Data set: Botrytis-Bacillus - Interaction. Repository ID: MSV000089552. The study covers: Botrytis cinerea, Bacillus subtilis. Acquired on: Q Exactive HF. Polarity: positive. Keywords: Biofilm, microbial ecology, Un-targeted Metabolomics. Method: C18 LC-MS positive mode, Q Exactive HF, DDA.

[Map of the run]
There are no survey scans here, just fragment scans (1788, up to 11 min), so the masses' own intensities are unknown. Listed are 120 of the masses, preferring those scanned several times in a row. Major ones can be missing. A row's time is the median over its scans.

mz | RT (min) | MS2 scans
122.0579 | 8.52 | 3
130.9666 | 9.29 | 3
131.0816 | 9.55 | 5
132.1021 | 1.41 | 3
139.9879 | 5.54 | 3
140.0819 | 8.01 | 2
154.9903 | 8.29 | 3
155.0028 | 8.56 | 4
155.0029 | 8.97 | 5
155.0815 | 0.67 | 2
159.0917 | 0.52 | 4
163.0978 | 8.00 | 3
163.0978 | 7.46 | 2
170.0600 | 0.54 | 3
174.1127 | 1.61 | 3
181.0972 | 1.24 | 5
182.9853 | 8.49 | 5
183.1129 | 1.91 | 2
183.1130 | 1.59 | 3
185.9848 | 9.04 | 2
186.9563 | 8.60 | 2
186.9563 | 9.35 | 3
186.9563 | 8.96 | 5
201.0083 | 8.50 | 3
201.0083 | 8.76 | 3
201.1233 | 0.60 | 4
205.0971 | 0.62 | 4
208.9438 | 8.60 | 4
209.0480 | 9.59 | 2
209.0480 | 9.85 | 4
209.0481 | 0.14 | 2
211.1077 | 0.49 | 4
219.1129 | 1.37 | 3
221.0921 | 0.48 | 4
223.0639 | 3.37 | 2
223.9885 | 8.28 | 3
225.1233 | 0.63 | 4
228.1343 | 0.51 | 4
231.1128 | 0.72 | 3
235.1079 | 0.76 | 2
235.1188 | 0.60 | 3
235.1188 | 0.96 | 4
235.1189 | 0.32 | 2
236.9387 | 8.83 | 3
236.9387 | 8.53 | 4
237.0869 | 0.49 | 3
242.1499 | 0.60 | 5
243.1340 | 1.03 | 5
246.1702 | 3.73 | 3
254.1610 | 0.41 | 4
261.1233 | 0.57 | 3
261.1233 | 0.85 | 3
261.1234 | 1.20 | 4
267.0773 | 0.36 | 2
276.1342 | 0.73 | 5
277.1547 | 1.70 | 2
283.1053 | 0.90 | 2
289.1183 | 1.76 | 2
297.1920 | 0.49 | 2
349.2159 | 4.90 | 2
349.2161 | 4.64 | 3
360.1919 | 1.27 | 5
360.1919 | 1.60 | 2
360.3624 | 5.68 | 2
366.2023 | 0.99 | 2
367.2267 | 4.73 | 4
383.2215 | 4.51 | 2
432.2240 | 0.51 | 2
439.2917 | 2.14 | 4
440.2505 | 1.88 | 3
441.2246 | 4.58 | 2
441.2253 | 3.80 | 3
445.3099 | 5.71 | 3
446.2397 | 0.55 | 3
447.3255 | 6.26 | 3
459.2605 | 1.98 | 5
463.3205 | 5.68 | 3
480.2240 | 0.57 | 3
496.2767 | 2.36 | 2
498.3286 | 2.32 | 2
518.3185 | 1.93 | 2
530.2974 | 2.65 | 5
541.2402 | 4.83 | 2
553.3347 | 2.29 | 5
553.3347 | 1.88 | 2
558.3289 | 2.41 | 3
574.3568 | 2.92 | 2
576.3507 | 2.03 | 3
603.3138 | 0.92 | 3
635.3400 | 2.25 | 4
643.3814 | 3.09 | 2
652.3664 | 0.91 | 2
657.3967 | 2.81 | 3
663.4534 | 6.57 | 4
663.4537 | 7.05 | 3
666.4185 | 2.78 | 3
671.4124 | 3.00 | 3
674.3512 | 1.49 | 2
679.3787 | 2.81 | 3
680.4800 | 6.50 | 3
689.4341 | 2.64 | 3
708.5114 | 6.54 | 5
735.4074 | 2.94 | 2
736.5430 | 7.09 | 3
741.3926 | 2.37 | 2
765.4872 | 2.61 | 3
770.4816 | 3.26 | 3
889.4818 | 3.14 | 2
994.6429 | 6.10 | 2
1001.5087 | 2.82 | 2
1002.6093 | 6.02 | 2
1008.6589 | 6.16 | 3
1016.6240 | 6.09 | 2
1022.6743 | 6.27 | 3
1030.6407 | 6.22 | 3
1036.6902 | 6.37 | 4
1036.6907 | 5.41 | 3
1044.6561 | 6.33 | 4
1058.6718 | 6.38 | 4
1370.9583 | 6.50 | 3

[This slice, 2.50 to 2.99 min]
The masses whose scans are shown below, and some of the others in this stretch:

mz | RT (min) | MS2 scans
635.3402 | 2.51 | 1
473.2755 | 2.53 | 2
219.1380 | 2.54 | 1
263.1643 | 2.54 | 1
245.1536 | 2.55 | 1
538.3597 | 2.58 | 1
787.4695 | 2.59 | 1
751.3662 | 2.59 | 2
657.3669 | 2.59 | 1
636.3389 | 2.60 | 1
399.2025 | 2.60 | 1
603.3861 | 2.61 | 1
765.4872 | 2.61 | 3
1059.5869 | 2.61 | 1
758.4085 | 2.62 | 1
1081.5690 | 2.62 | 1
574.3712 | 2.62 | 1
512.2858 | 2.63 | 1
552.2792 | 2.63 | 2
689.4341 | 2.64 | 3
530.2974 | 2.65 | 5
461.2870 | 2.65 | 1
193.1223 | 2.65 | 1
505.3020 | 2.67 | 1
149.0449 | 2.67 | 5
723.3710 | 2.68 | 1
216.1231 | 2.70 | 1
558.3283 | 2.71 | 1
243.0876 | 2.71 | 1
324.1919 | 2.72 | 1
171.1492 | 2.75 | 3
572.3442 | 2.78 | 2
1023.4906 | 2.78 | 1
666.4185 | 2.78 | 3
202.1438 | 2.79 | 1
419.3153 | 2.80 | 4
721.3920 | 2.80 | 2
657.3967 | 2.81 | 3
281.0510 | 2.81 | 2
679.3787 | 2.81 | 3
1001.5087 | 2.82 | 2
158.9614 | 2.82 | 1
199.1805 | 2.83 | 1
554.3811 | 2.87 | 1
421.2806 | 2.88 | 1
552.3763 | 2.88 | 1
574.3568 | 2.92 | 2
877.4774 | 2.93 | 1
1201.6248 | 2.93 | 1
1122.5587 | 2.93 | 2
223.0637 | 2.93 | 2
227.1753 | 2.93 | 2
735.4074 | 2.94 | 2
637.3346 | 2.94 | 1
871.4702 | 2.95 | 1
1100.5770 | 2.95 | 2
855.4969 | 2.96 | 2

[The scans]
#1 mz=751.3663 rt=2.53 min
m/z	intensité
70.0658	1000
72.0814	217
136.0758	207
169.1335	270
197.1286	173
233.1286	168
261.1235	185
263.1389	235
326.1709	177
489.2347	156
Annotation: [M+H]+ of C38H50N6O10; a weak lead is CC(C)C(NC(=O)C1CCCN1C(=O)C(N)Cc1ccc(O)cc1)C(=O)NC(CCC(=O)O)C(=O)N1CCCC1C(=O)NC(Cc1ccccc1)C(=O)O or something close to it. Confidence 0.63.
Annotated peaks: m/z 70.0658 C4H8N+; m/z 72.0814 C4H10N+; m/z 136.0758 C8H10NO+; m/z 169.1335 C9H17N2O+; m/z 197.1286 C10H17N2O2+; m/z 233.1286 C13H17N2O2+; m/z 261.1235 C14H17N2O3+; m/z 263.1389 C14H19N2O3+; m/z 326.1709 C15H24N3O5+; m/z 489.2347 C24H33N4O7+

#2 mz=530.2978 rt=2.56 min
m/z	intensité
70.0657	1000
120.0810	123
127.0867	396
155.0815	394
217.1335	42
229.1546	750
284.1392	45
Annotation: C27H40N5O6+; most likely C27H39N5O6 as [M+H]+. No structure assigned. Confidence 0.99.
Chance of each structure for C27H39N5O6 [M+H]+: CCC(C)C(NC(=O)C1CCCN1C(=O)C(Cc1ccccc1)NC(=O)C1CCCN1C(=O)CN)C(=O)O (49%); CC(C)CC(NC(=O)C1CCCN1C(=O)C(Cc1ccccc1)NC(=O)C1CCCN1C(=O)CN)C(=O)O (21%); not listed (30%)
Annotated peaks: m/z 70.0657 C4H8N+; m/z 120.0810 C8H10N+; m/z 127.0867 C6H11N2O+; m/z 155.0815 C7H11N2O2+; m/z 217.1335 C13H17N2O+; m/z 229.1546 C11H21N2O3+; m/z 284.1392 C16H18N3O2+

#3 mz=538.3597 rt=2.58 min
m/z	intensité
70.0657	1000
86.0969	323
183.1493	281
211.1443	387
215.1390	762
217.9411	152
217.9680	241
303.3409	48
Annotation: C27H48N5O6+; most likely C27H47N5O6 as [M+H]+. No structure assigned. Confidence 0.97. Likely class: Polypeptides.
Annotated peaks: m/z 70.0657 C4H8N+; m/z 86.0969 C5H12N+; m/z 183.1493 C10H19N2O+; m/z 211.1443 C11H19N2O2+; m/z 215.1390 C10H19N2O3+

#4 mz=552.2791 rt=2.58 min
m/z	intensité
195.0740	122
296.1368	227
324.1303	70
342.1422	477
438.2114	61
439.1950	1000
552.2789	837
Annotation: Appears at about the same time as scan 2, and the two masses fit one molecule, C27H39N5O6, as [M+H]+ there and [M+Na]+ here. The ion is then C27H39N5NaO6+.
Chance of each structure for C27H39N5O6 [M+Na]+: CCC(C)C(NC(=O)C1CCCN1C(=O)C(Cc1ccccc1)NC(=O)CNC(=O)C1CCCN1)C(=O)O (in silico) (7%); CCC(C)C(NC(=O)C1CCCN1C(=O)C(Cc1ccccc1)NC(=O)C1CCCN1C(=O)CN)C(=O)O (4%); CC(C)CC(NC(=O)C1CCCN1C(=O)C(Cc1ccccc1)NC(=O)CNC(=O)C1CCCN1)C(=O)O (in silico) (3%); not listed (86%)
Annotated peaks: m/z 195.0740 C7H12N2NaO3+; m/z 324.1303 C13H18N5O5+; m/z 438.2114 C21H29N5NaO4+; m/z 439.1950 C21H28N4NaO5+; m/z 552.2789 C27H39N5NaO6+ precursor

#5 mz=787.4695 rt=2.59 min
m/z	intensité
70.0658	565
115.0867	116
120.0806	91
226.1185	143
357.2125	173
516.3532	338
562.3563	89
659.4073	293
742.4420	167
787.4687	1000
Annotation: C37H64N8NaO9+; most likely C37H64N8O9 as [M+Na]+. No structure assigned. Another ion of the same compound would help confirm this. Confidence 0.72.
Annotated peaks: m/z 70.0658 C4H8N+; m/z 115.0867 C5H11N2O+; m/z 120.0806 C8H10N+; m/z 226.1185 C10H16N3O3+; m/z 659.4073 C27H56N8NaO9+; m/z 787.4687 C37H64N8NaO9+ precursor

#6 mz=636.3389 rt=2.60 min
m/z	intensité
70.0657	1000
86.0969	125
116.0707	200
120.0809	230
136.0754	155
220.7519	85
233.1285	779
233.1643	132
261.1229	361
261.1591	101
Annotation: C34H46N5O7+; most likely C34H45N5O7 as [M+H]+. No structure assigned. Confidence 1.00.
Chance of each structure for C34H45N5O7 [M+H]+: CCC(C)C(NC(=O)C(N)Cc1ccccc1)C(=O)N1CCCC1C(=O)NC(Cc1ccc(O)cc1)C(=O)N1CCCC1C(=O)O (in silico) (7%); CC(C)CC(NC(=O)C(N)Cc1ccccc1)C(=O)N1CCCC1C(=O)NC(Cc1ccc(O)cc1)C(=O)N1CCCC1C(=O)O (in silico) (3%); not listed (90%)
Annotated peaks: m/z 70.0657 C4H8N+; m/z 86.0969 C5H12N+; m/z 116.0707 C5H10NO2+; m/z 120.0809 C8H10N+; m/z 136.0754 C8H10NO+; m/z 233.1285 C13H17N2O2+; m/z 261.1591 C13H19N5O+•

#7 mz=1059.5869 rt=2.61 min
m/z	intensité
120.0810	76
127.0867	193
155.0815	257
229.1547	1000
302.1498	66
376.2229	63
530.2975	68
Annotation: Ion formula C54H79N10O12+; adduct and structure open. Confidence 0.96.
Annotated peaks: m/z 120.0810 C8H10N+; m/z 127.0867 C6H11N2O+; m/z 155.0815 C7H11N2O2+; m/z 229.1547 C11H21N2O3+; m/z 302.1498 C16H20N3O3+; m/z 376.2229 C20H30N3O4+

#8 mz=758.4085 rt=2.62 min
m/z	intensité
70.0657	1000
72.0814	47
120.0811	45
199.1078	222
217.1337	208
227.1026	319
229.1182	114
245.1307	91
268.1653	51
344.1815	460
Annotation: C37H56N7O10+; most likely C37H55N7O10 as [M+H]+. No structure assigned. Confidence 0.99.
Chance of each structure for C37H55N7O10 [M+H]+: CC(NC(=O)C(N)C(C)C)C(=O)N1CCCC1C(=O)NC(Cc1ccccc1)C(=O)N1CCCC1C(=O)NC(CCC(=O)O)C(=O)NC(C(=O)O)C(C)C (in silico) (19%); not listed (81%)
Annotated peaks: m/z 70.0657 C4H8N+; m/z 72.0814 C4H10N+; m/z 120.0811 C8H10N+; m/z 199.1078 C9H15N2O3+; m/z 217.1337 C13H17N2O+; m/z 227.1026 C10H15N2O4+; m/z 229.1182 C10H17N2O4+; m/z 268.1653 C13H22N3O3+; m/z 344.1815 C15H26N3O6+

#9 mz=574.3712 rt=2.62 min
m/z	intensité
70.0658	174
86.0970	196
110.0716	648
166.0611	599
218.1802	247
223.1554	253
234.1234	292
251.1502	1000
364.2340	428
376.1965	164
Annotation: C29H48N7O5+; most likely C29H47N7O5 as [M+H]+. No structure assigned. Confidence 0.90.
Annotated peaks: m/z 70.0658 C4H8N+; m/z 86.0970 C5H12N+; m/z 110.0716 C5H8N3+; m/z 166.0611 C7H8N3O2+; m/z 234.1234 C12H16N3O2+; m/z 251.1502 C12H19N4O2+; m/z 364.2340 C18H30N5O3+

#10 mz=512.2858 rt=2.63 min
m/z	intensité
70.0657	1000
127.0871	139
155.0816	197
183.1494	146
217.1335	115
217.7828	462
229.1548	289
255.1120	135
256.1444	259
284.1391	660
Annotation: C27H38N5O5+; most likely C27H37N5O5 as [M+H]+. No structure assigned. Confidence 0.82.
Annotated peaks: m/z 70.0657 C4H8N+; m/z 127.0871 C6H11N2O+; m/z 155.0816 C7H11N2O2+; m/z 183.1494 C10H19N2O+; m/z 217.1335 C13H17N2O+; m/z 229.1548 C11H21N2O3+; m/z 255.1120 C13H13N5O+•; m/z 256.1444 C15H18N3O+; m/z 284.1391 C16H18N3O2+

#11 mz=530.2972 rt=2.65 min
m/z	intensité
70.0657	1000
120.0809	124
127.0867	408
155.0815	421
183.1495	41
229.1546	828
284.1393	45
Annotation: C27H40N5O6+; most likely C27H39N5O6 as [M+H]+. No structure assigned. Confidence 0.99.
Chance of each structure for C27H39N5O6 [M+H]+: CCC(C)C(NC(=O)C1CCCN1C(=O)C(Cc1ccccc1)NC(=O)C1CCCN1C(=O)CN)C(=O)O (49%); CC(C)CC(NC(=O)C1CCCN1C(=O)C(Cc1ccccc1)NC(=O)C1CCCN1C(=O)CN)C(=O)O (21%); not listed (30%)
Annotated peaks: m/z 70.0657 C4H8N+; m/z 120.0809 C8H10N+; m/z 127.0867 C6H11N2O+; m/z 155.0815 C7H11N2O2+; m/z 183.1495 C10H19N2O+; m/z 229.1546 C11H21N2O3+; m/z 284.1393 C16H18N3O2+

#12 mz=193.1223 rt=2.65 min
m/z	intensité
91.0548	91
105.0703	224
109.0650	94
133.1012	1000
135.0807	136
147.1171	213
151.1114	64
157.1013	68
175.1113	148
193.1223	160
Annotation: Ion formula C12H17O2+; adduct and structure open. Confidence 1.00.
Chance of each structure for C12H18O3 [M+H-H2O]+: Jasmonic acid, CCC=CCC1C(=O)CCC1CC(=O)O (44%); not listed (56%)
Annotated peaks: m/z 91.0548 C7H7+; m/z 105.0703 C8H9+; m/z 109.0650 C7H9O+; m/z 133.1012 C10H13+; m/z 135.0807 C9H11O+; m/z 147.1171 C11H15+; m/z 151.1114 C10H15O+; m/z 157.1013 C12H13+; m/z 175.1113 C12H15O+; m/z 193.1223 C12H17O2+ precursor

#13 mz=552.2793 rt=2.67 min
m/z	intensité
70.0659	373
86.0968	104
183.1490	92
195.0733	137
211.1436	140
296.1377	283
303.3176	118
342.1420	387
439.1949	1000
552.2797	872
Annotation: Elutes with scan 2, and the two masses fit one molecule, C27H39N5O6, as [M+H]+ there and [M+Na]+ here. So this ion is probably C27H39N5NaO6+.
Chance of each structure for C27H39N5O6 [M+Na]+: CCC(C)C(NC(=O)C1CCCN1C(=O)C(Cc1ccccc1)NC(=O)CNC(=O)C1CCCN1)C(=O)O (in silico) (7%); CCC(C)C(NC(=O)C1CCCN1C(=O)C(Cc1ccccc1)NC(=O)C1CCCN1C(=O)CN)C(=O)O (4%); CC(C)CC(NC(=O)C1CCCN1C(=O)C(Cc1ccccc1)NC(=O)CNC(=O)C1CCCN1)C(=O)O (in silico) (3%); not listed (86%)
Annotated peaks: m/z 70.0659 C4H8N+; m/z 86.0968 C5H12N+; m/z 183.1490 C10H19N2O+; m/z 195.0733 C4H11N4O5+; m/z 211.1436 C11H19N2O2+; m/z 296.1377 C15H19N3NaO2+; m/z 439.1949 C21H28N4NaO5+; m/z 552.2797 C27H39N5NaO6+ precursor

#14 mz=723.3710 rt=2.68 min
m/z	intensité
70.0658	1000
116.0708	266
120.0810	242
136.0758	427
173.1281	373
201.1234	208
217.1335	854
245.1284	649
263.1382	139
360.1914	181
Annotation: C37H51N6O9+; most likely C37H50N6O9 as [M+H]+. No structure assigned. Confidence 0.99.
Annotated peaks: m/z 70.0658 C4H8N+; m/z 116.0708 C5H10NO2+; m/z 120.0810 C8H10N+; m/z 136.0758 C8H10NO+; m/z 173.1281 C8H17N2O2+; m/z 201.1234 C9H17N2O3+; m/z 217.1335 C13H17N2O+; m/z 245.1284 C14H17N2O2+; m/z 263.1382 C12H17N5O2+•

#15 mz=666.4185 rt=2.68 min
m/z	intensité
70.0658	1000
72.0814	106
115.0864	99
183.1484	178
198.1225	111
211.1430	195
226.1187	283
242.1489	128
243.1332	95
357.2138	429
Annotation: C32H56N7O8+; most likely C32H55N7O8 as [M+H]+. No structure assigned. Confidence 0.97.
Annotated peaks: m/z 70.0658 C4H8N+; m/z 72.0814 C4H10N+; m/z 115.0864 C5H11N2O+; m/z 198.1225 C7H14N6O+•; m/z 211.1430 C9H17N5O+•; m/z 226.1187 C10H16N3O3+; m/z 242.1489 C9H18N6O2+•; m/z 357.2138 C16H29N4O5+

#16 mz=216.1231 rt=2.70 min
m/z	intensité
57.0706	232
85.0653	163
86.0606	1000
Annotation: Ion formula C10H18NO4+; adduct and structure open. Confidence 1.00.
Annotated peaks: m/z 57.0706 C4H9+; m/z 85.0653 C5H9O+; m/z 86.0606 C4H8NO+

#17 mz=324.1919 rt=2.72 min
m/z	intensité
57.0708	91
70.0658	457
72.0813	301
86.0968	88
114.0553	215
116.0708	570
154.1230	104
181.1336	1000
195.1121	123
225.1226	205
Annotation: C16H26N3O4+; most likely C16H25N3O4 as [M+H]+. No structure assigned. Confidence 0.74.
Annotated peaks: m/z 57.0708 C4H9+; m/z 70.0658 C4H8N+; m/z 72.0813 C4H10N+; m/z 86.0968 C5H12N+; m/z 114.0553 C5H8NO2+; m/z 116.0708 C5H10NO2+; m/z 154.1230 C9H16NO+; m/z 181.1336 C10H17N2O+

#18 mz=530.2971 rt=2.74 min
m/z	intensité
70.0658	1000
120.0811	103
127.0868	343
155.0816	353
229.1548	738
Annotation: Ion formula C27H40N5O6+; adduct and structure open. Confidence 1.00. Likely class: Polypeptides.
Annotated peaks: m/z 70.0658 C4H8N+; m/z 120.0811 C8H10N+; m/z 127.0868 C6H11N2O+; m/z 155.0816 C7H11N2O2+; m/z 229.1548 C11H21N2O3+

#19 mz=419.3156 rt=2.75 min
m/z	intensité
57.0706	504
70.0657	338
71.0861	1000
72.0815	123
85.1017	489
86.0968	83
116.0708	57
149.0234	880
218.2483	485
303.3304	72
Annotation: By mass alone: 116.0708 C5H10NO2+, 86.0968 C5H12N+, 85.1017 C6H13+, 71.0861 C5H11+, 70.0657 C4H8N+. Possible markers: 70.0657 (proline immonium).

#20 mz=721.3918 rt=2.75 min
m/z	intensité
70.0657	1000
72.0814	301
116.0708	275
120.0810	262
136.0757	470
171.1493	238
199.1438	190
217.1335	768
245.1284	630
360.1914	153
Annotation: C38H53N6O8+; most likely C38H52N6O8 as [M+H]+. No structure assigned. Confidence 0.99.
Annotated peaks: m/z 70.0657 C4H8N+; m/z 72.0814 C4H10N+; m/z 116.0708 C5H10NO2+; m/z 120.0810 C8H10N+; m/z 136.0757 C8H10NO+; m/z 171.1493 C9H19N2O+; m/z 199.1438 C10H19N2O2+; m/z 217.1335 C13H17N2O+; m/z 245.1284 C14H17N2O2+

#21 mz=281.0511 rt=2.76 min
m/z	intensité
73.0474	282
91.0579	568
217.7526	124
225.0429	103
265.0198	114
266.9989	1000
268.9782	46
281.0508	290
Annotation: Reads as siloxane background ion. Confidence 0.95.

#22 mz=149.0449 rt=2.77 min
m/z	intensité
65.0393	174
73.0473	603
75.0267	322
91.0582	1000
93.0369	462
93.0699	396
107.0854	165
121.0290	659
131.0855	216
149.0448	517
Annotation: Not annotated.

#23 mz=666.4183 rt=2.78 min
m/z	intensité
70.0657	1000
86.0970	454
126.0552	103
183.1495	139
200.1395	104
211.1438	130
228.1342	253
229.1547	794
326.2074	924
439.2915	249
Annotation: C32H56N7O8+; most likely C32H55N7O8 as [M+H]+. No structure assigned. Confidence 0.99.
Annotated peaks: m/z 70.0657 C4H8N+; m/z 86.0970 C5H12N+; m/z 126.0552 C6H8NO2+; m/z 183.1495 C10H19N2O+; m/z 200.1395 C9H18N3O2+; m/z 211.1438 C11H19N2O2+; m/z 228.1342 C10H18N3O3+; m/z 229.1547 C11H21N2O3+; m/z 326.2074 C16H28N3O4+; m/z 439.2915 C22H39N4O5+

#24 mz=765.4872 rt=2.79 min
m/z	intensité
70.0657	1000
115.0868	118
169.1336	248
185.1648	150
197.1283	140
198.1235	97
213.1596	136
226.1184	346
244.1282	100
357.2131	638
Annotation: This mass peaks at the same time as that of scan 5, and together they fit one molecule, C37H64N8O9, as [M+Na]+ there and [M+H]+ here. The ion is then C37H65N8O9+.
Annotated peaks: m/z 70.0657 C4H8N+; m/z 115.0868 C5H11N2O+; m/z 169.1336 C9H17N2O+; m/z 185.1648 C10H21N2O+; m/z 197.1283 C10H17N2O2+; m/z 198.1235 C9H16N3O2+; m/z 213.1596 C11H21N2O2+; m/z 226.1184 C10H16N3O3+

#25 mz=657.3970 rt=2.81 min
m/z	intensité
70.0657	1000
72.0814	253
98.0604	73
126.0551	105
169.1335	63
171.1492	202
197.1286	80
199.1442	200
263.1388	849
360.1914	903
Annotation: [M+H]+ of C34H52N6O7; a weak lead is CC(C)C(N)C(=O)NC(C(=O)NC(C(=O)N1CCCC1C(=O)N1CCCC1C(=O)NC(Cc1ccccc1)C(=O)O)C(C)C)C(C)C or something close to it. Confidence 0.68.
Annotated peaks: m/z 70.0657 C4H8N+; m/z 72.0814 C4H10N+; m/z 98.0604 C5H8NO+; m/z 126.0551 C6H8NO2+; m/z 169.1335 C9H17N2O+; m/z 171.1492 C9H19N2O+; m/z 197.1286 C10H17N2O2+; m/z 199.1442 C10H19N2O2+; m/z 263.1388 C14H19N2O3+

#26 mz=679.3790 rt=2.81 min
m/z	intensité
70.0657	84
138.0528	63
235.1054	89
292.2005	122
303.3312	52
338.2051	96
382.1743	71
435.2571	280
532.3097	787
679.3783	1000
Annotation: Appears at about the same time as scan 25, and the two masses fit one molecule, C34H52N6O7, as [M+H]+ there and [M+Na]+ here. [M+Na]+ of C34H52N6O7; probably CC(C)C(N)C(=O)NC(C(=O)NC(C(=O)N1CCCC1C(=O)N1CCCC1C(=O)NC(Cc1ccccc1)C(=O)O)C(C)C)C(C)C or a near isomer. Confidence 0.75.
Annotated peaks: m/z 70.0657 C4H8N+; m/z 138.0528 C5H9NNaO2+; m/z 235.1054 C10H16N2NaO3+; m/z 292.2005 C14H27N3NaO2+; m/z 382.1743 C19H25N3NaO4+; m/z 532.3097 C25H43N5NaO6+; m/z 679.3783 C34H52N6NaO7+ precursor

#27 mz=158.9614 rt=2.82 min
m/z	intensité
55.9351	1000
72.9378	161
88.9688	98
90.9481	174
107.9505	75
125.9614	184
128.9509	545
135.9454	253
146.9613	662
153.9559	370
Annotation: Reads as salt cluster ion. Confidence 0.80.

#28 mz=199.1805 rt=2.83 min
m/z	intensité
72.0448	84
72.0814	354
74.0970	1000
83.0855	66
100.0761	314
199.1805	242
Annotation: Ion formula C11H23N2O+; adduct and structure open. Confidence 0.97. Likely class: Organic carbonic acids and derivatives. May be an in-source fragment.
Annotated peaks: m/z 72.0448 C3H6NO+; m/z 72.0814 C4H10N+; m/z 74.0970 C4H12N+; m/z 83.0855 C6H11+; m/z 100.0761 C5H10NO+; m/z 199.1805 C11H23N2O+ precursor

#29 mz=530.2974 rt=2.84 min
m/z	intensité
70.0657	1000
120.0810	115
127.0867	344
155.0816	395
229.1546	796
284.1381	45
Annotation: C27H40N5O6+; most likely C27H39N5O6 as [M+H]+. No structure assigned. Confidence 0.98.
Chance of each structure for C27H39N5O6 [M+H]+: CCC(C)C(NC(=O)C1CCCN1C(=O)C(Cc1ccccc1)NC(=O)C1CCCN1C(=O)CN)C(=O)O (49%); CC(C)CC(NC(=O)C1CCCN1C(=O)C(Cc1ccccc1)NC(=O)C1CCCN1C(=O)CN)C(=O)O (21%); not listed (30%)
Annotated peaks: m/z 70.0657 C4H8N+; m/z 120.0810 C8H10N+; m/z 127.0867 C6H11N2O+; m/z 155.0816 C7H11N2O2+; m/z 229.1546 C11H21N2O3+

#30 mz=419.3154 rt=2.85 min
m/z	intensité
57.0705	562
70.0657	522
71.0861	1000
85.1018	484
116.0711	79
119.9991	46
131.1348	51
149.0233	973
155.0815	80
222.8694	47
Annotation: By mass alone: 155.0815 C7H11N2O2+, 116.0711 C5H10NO2+, 85.1018 C6H13+, 71.0861 C5H11+, 70.0657 C4H8N+, 57.0705 C4H9+. Possible markers: 70.0657 (proline immonium).

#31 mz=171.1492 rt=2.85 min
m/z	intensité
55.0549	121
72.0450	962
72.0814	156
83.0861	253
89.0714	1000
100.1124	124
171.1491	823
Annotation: C9H19N2O+; most likely C9H18N2O as [M+H]+. No structure assigned. Confidence 0.89.
Chance of each structure for C9H18N2O [M+H]+: 3-Cyclohexyl-1,1-dimethylurea, CN(C)C(=O)NC1CCCCC1 (28%); not listed (72%)
Annotated peaks: m/z 55.0549 C4H7+; m/z 72.0450 C3H6NO+; m/z 72.0814 C4H10N+; m/z 83.0861 C6H11+; m/z 89.0714 C3H9N2O+; m/z 100.1124 C6H14N+; m/z 171.1491 C9H19N2O+ precursor

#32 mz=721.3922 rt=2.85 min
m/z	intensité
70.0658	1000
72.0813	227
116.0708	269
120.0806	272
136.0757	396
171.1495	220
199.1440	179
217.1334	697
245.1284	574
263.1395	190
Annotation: C38H53N6O8+; most likely C38H52N6O8 as [M+H]+. No structure assigned. Confidence 0.99.
Annotated peaks: m/z 70.0658 C4H8N+; m/z 72.0813 C4H10N+; m/z 116.0708 C5H10NO2+; m/z 120.0806 C8H10N+; m/z 136.0757 C8H10NO+; m/z 171.1495 C9H19N2O+; m/z 199.1440 C10H19N2O2+; m/z 217.1334 C13H17N2O+; m/z 245.1284 C14H17N2O2+; m/z 263.1395 C14H19N2O3+

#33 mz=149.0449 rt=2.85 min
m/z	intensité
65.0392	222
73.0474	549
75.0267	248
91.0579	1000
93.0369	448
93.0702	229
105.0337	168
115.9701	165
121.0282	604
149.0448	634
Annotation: No confident match or formula.

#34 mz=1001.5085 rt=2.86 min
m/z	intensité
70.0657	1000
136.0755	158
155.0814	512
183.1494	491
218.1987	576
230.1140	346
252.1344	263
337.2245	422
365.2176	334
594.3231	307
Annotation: [M+H]+ of C50H68N10O12; a weak lead is CCC(C)C(NC(=O)C1CCCN1C(=O)CNC(=O)C1CCCN1C(=O)C(Cc1ccccc1)NC(=O)C1CCCN1C(=O)C(N)Cc1ccc(O)cc1)C(=O)N1CCCC1C(=O)NC(CC(N)=O)C(=O)O or something close to it. Confidence 0.51.
Chance of each structure for C50H68N10O12 [M+H]+: CCC(C)C(NC(=O)C1CCCN1C(=O)CNC(=O)C1CCCN1C(=O)C(Cc1ccccc1)NC(=O)C1CCCN1C(=O)C(N)Cc1ccc(O)cc1)C(=O)N1CCCC1C(=O)NC(CC(N)=O)C(=O)O (41%); not listed (59%)
Annotated peaks: m/z 70.0657 C4H8N+; m/z 136.0755 C8H10NO+; m/z 155.0814 C7H11N2O2+; m/z 183.1494 C10H19N2O+; m/z 218.1987 C9H24N5O+; m/z 230.1140 C9H16N3O4+; m/z 252.1344 C12H18N3O3+; m/z 337.2245 C17H29N4O3+

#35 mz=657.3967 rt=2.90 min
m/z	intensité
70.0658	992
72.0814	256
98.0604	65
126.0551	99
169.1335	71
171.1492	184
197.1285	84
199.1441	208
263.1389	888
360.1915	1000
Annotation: Elutes with scan 26, and the two masses fit one molecule, C34H52N6O7, as [M+Na]+ there and [M+H]+ here. [M+H]+ of C34H52N6O7; a weak lead is CC(C)C(N)C(=O)NC(C(=O)NC(C(=O)N1CCCC1C(=O)N1CCCC1C(=O)NC(Cc1ccccc1)C(=O)O)C(C)C)C(C)C or something close to it. Confidence 0.68.
Annotated peaks: m/z 70.0658 C4H8N+; m/z 72.0814 C4H10N+; m/z 98.0604 C5H8NO+; m/z 126.0551 C6H8NO2+; m/z 169.1335 C9H17N2O+; m/z 171.1492 C9H19N2O+; m/z 197.1285 C10H17N2O2+; m/z 199.1441 C10H19N2O2+; m/z 263.1389 C14H19N2O3+; m/z 360.1915 C19H26N3O4+

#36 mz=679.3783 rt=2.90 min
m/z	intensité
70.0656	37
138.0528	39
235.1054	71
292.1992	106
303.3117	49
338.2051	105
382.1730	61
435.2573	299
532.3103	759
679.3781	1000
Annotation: Comes out with scan 25, and together they fit one molecule, C34H52N6O7, as [M+H]+ there and [M+Na]+ here. [M+Na]+ of C34H52N6O7; probably CC(C)C(N)C(=O)NC(C(=O)NC(C(=O)N1CCCC1C(=O)N1CCCC1C(=O)NC(Cc1ccccc1)C(=O)O)C(C)C)C(C)C or a near isomer. Confidence 0.75. Likely class: Polypeptides.
Annotated peaks: m/z 70.0656 C4H8N+; m/z 138.0528 C5H9NNaO2+; m/z 235.1054 C10H16N2NaO3+; m/z 303.3117 C16H39N4O+; m/z 382.1730 C16H24N5O6+; m/z 532.3103 C25H43N5NaO6+; m/z 679.3781 C34H52N6NaO7+ precursor

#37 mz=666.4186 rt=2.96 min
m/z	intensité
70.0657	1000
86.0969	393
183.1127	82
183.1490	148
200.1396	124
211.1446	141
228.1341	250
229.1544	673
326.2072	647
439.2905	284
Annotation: C32H56N7O8+; most likely C32H55N7O8 as [M+H]+. No structure assigned. Confidence 0.99. Likely class: Polypeptides.
Annotated peaks: m/z 70.0657 C4H8N+; m/z 86.0969 C5H12N+; m/z 183.1127 C9H15N2O2+; m/z 183.1490 C10H19N2O+; m/z 200.1396 C9H18N3O2+; m/z 211.1446 C11H19N2O2+; m/z 228.1341 C10H18N3O3+; m/z 229.1544 C11H21N2O3+; m/z 326.2072 C16H28N3O4+

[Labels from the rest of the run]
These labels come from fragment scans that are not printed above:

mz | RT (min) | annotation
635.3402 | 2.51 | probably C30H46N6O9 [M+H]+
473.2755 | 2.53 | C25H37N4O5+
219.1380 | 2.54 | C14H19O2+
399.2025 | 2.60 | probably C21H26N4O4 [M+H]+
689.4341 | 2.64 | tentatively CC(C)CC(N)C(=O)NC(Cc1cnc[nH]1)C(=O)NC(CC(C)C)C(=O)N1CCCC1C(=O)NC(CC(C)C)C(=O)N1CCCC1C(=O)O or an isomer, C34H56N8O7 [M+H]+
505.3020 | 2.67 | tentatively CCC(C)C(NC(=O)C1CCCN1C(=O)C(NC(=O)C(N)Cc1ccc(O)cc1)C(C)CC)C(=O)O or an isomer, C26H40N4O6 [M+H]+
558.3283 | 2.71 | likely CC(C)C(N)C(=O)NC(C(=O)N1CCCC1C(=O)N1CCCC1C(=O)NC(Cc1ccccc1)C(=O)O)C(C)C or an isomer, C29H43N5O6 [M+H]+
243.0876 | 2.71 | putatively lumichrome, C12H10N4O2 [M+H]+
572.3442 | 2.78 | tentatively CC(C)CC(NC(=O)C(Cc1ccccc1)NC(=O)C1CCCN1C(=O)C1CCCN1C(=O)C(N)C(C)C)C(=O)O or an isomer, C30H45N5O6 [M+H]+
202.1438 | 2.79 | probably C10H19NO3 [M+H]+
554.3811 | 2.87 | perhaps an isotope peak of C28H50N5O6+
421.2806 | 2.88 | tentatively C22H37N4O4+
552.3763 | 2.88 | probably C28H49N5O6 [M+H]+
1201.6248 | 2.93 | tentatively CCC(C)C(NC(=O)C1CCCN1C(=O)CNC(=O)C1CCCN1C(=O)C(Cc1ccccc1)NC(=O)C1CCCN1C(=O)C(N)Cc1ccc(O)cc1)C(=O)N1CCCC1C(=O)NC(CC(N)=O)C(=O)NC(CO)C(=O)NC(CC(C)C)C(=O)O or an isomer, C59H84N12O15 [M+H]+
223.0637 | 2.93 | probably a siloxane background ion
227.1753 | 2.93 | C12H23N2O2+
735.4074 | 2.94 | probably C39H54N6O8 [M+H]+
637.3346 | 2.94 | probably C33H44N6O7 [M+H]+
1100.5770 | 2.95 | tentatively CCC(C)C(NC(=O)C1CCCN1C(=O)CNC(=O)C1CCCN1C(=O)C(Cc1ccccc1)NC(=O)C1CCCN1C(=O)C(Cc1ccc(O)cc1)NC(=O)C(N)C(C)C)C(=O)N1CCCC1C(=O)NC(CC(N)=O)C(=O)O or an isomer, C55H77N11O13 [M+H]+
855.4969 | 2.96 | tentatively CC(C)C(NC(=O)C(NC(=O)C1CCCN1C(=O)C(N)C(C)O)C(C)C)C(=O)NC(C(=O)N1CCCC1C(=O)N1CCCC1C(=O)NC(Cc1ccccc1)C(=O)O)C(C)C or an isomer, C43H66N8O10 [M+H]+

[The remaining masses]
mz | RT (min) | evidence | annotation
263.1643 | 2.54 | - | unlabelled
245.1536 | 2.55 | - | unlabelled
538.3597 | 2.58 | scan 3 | probably C27H47N5O6 [M+H]+
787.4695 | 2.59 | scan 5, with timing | probably [M+Na]+ of the molecule that gives 765.4872 (C37H64N8O9)
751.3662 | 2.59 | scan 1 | tentatively CC(C)C(NC(=O)C1CCCN1C(=O)C(N)Cc1ccc(O)cc1)C(=O)NC(CCC(=O)O)C(=O)N1CCCC1C(=O)NC(Cc1ccccc1)C(=O)O or an isomer, C38H50N6O10 [M+H]+
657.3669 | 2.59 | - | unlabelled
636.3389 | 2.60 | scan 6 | probably C34H45N5O7 [M+H]+
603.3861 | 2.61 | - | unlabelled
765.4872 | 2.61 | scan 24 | probably C37H64N8O9 [M+H]+
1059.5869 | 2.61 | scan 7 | C54H79N10O12+
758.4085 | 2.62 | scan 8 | probably C37H55N7O10 [M+H]+
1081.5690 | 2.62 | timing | probably [2M+Na]+ of the molecule that gives 530.2974 (C27H39N5O6)
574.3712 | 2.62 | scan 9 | probably C29H47N7O5 [M+H]+
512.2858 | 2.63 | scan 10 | probably C27H37N5O5 [M+H]+
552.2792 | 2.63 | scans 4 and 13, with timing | probably [M+Na]+ of the molecule that gives 530.2974 (C27H39N5O6)
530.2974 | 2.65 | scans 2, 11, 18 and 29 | probably C27H39N5O6 [M+H]+
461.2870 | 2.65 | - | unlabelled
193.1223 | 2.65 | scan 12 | C12H17O2+
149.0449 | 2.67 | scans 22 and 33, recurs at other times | unlabelled (perhaps background, or a peak's tail)
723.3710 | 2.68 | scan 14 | probably C37H50N6O9 [M+H]+
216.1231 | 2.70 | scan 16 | C10H18NO4+
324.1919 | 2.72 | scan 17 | probably C16H25N3O4 [M+H]+
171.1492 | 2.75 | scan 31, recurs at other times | probably C9H18N2O [M+H]+ (perhaps background, or a peak's tail)
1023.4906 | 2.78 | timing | probably [M+Na]+ of the molecule that gives 1001.5087 (C50H68N10O12)
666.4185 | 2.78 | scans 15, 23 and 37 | probably C32H55N7O8 [M+H]+
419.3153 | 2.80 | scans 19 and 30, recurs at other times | unlabelled (perhaps background, or a peak's tail)
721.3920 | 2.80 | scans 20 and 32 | probably C38H52N6O8 [M+H]+
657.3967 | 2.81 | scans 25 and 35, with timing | probably [M+H]+ of the molecule that gives 679.3787 (C34H52N6O7)
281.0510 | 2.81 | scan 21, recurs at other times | probably a siloxane background ion (perhaps background, or a peak's tail)
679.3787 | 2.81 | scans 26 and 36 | likely CC(C)C(N)C(=O)NC(C(=O)NC(C(=O)N1CCCC1C(=O)N1CCCC1C(=O)NC(Cc1ccccc1)C(=O)O)C(C)C)C(C)C or an isomer, C34H52N6O7 [M+Na]+
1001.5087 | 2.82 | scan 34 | tentatively CCC(C)C(NC(=O)C1CCCN1C(=O)CNC(=O)C1CCCN1C(=O)C(Cc1ccccc1)NC(=O)C1CCCN1C(=O)C(N)Cc1ccc(O)cc1)C(=O)N1CCCC1C(=O)NC(CC(N)=O)C(=O)O or an isomer, C50H68N10O12 [M+H]+
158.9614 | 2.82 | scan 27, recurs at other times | probably a salt cluster ion (perhaps background, or a peak's tail)
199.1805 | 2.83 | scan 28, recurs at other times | C11H23N2O+ (perhaps background, or a peak's tail)
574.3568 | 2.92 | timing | probably [M+Na]+ of the molecule that gives 552.3763 (C28H49N5O6)
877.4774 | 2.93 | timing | probably [M+Na]+ of the molecule that gives 855.4969 (C43H66N8O10)
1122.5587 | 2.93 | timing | probably [M+Na]+ of the molecule that gives 1100.5770 (C55H77N11O13)
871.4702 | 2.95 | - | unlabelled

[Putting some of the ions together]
- At 2.61 min, 2 masses probably come from one molecule, C37H64N8O9: 765.4872 [M+H]+ and 787.4695 [M+Na]+.
- At 2.65 min, 3 masses probably come from one molecule, C27H39N5O6: 530.2974 [M+H]+, 552.2792 [M+Na]+ and 1081.5690 [2M+Na]+.
- At 2.81 min, 2 masses probably come from one molecule, likely CC(C)C(N)C(=O)NC(C(=O)NC(C(=O)N1CCCC1C(=O)N1CCCC1C(=O)NC(Cc1ccccc1)C(=O)O)C(C)C)C(C)C or an isomer (C34H52N6O7): 679.3787 [M+Na]+ and 657.3967 [M+H]+.
- At 2.82 min, 2 masses probably come from one molecule, tentatively CCC(C)C(NC(=O)C1CCCN1C(=O)CNC(=O)C1CCCN1C(=O)C(Cc1ccccc1)NC(=O)C1CCCN1C(=O)C(N)Cc1ccc(O)cc1)C(=O)N1CCCC1C(=O)NC(CC(N)=O)C(=O)O or an isomer (C50H68N10O12): 1001.5087 [M+H]+ and 1023.4906 [M+Na]+.
- At 2.88 min, 2 masses probably come from one molecule, C28H49N5O6: 552.3763 [M+H]+ and 574.3568 [M+Na]+.
- At 2.95 min, 2 masses probably come from one molecule, tentatively CCC(C)C(NC(=O)C1CCCN1C(=O)CNC(=O)C1CCCN1C(=O)C(Cc1ccccc1)NC(=O)C1CCCN1C(=O)C(Cc1ccc(O)cc1)NC(=O)C(N)C(C)C)C(=O)N1CCCC1C(=O)NC(CC(N)=O)C(=O)O or an isomer (C55H77N11O13): 1100.5770 [M+H]+ and 1122.5587 [M+Na]+.
- At 2.96 min, 2 masses probably come from one molecule, tentatively CC(C)C(NC(=O)C(NC(=O)C1CCCN1C(=O)C(N)C(C)O)C(C)C)C(=O)NC(C(=O)N1CCCC1C(=O)N1CCCC1C(=O)NC(Cc1ccccc1)C(=O)O)C(C)C or an isomer (C43H66N8O10): 855.4969 [M+H]+ and 877.4774 [M+Na]+.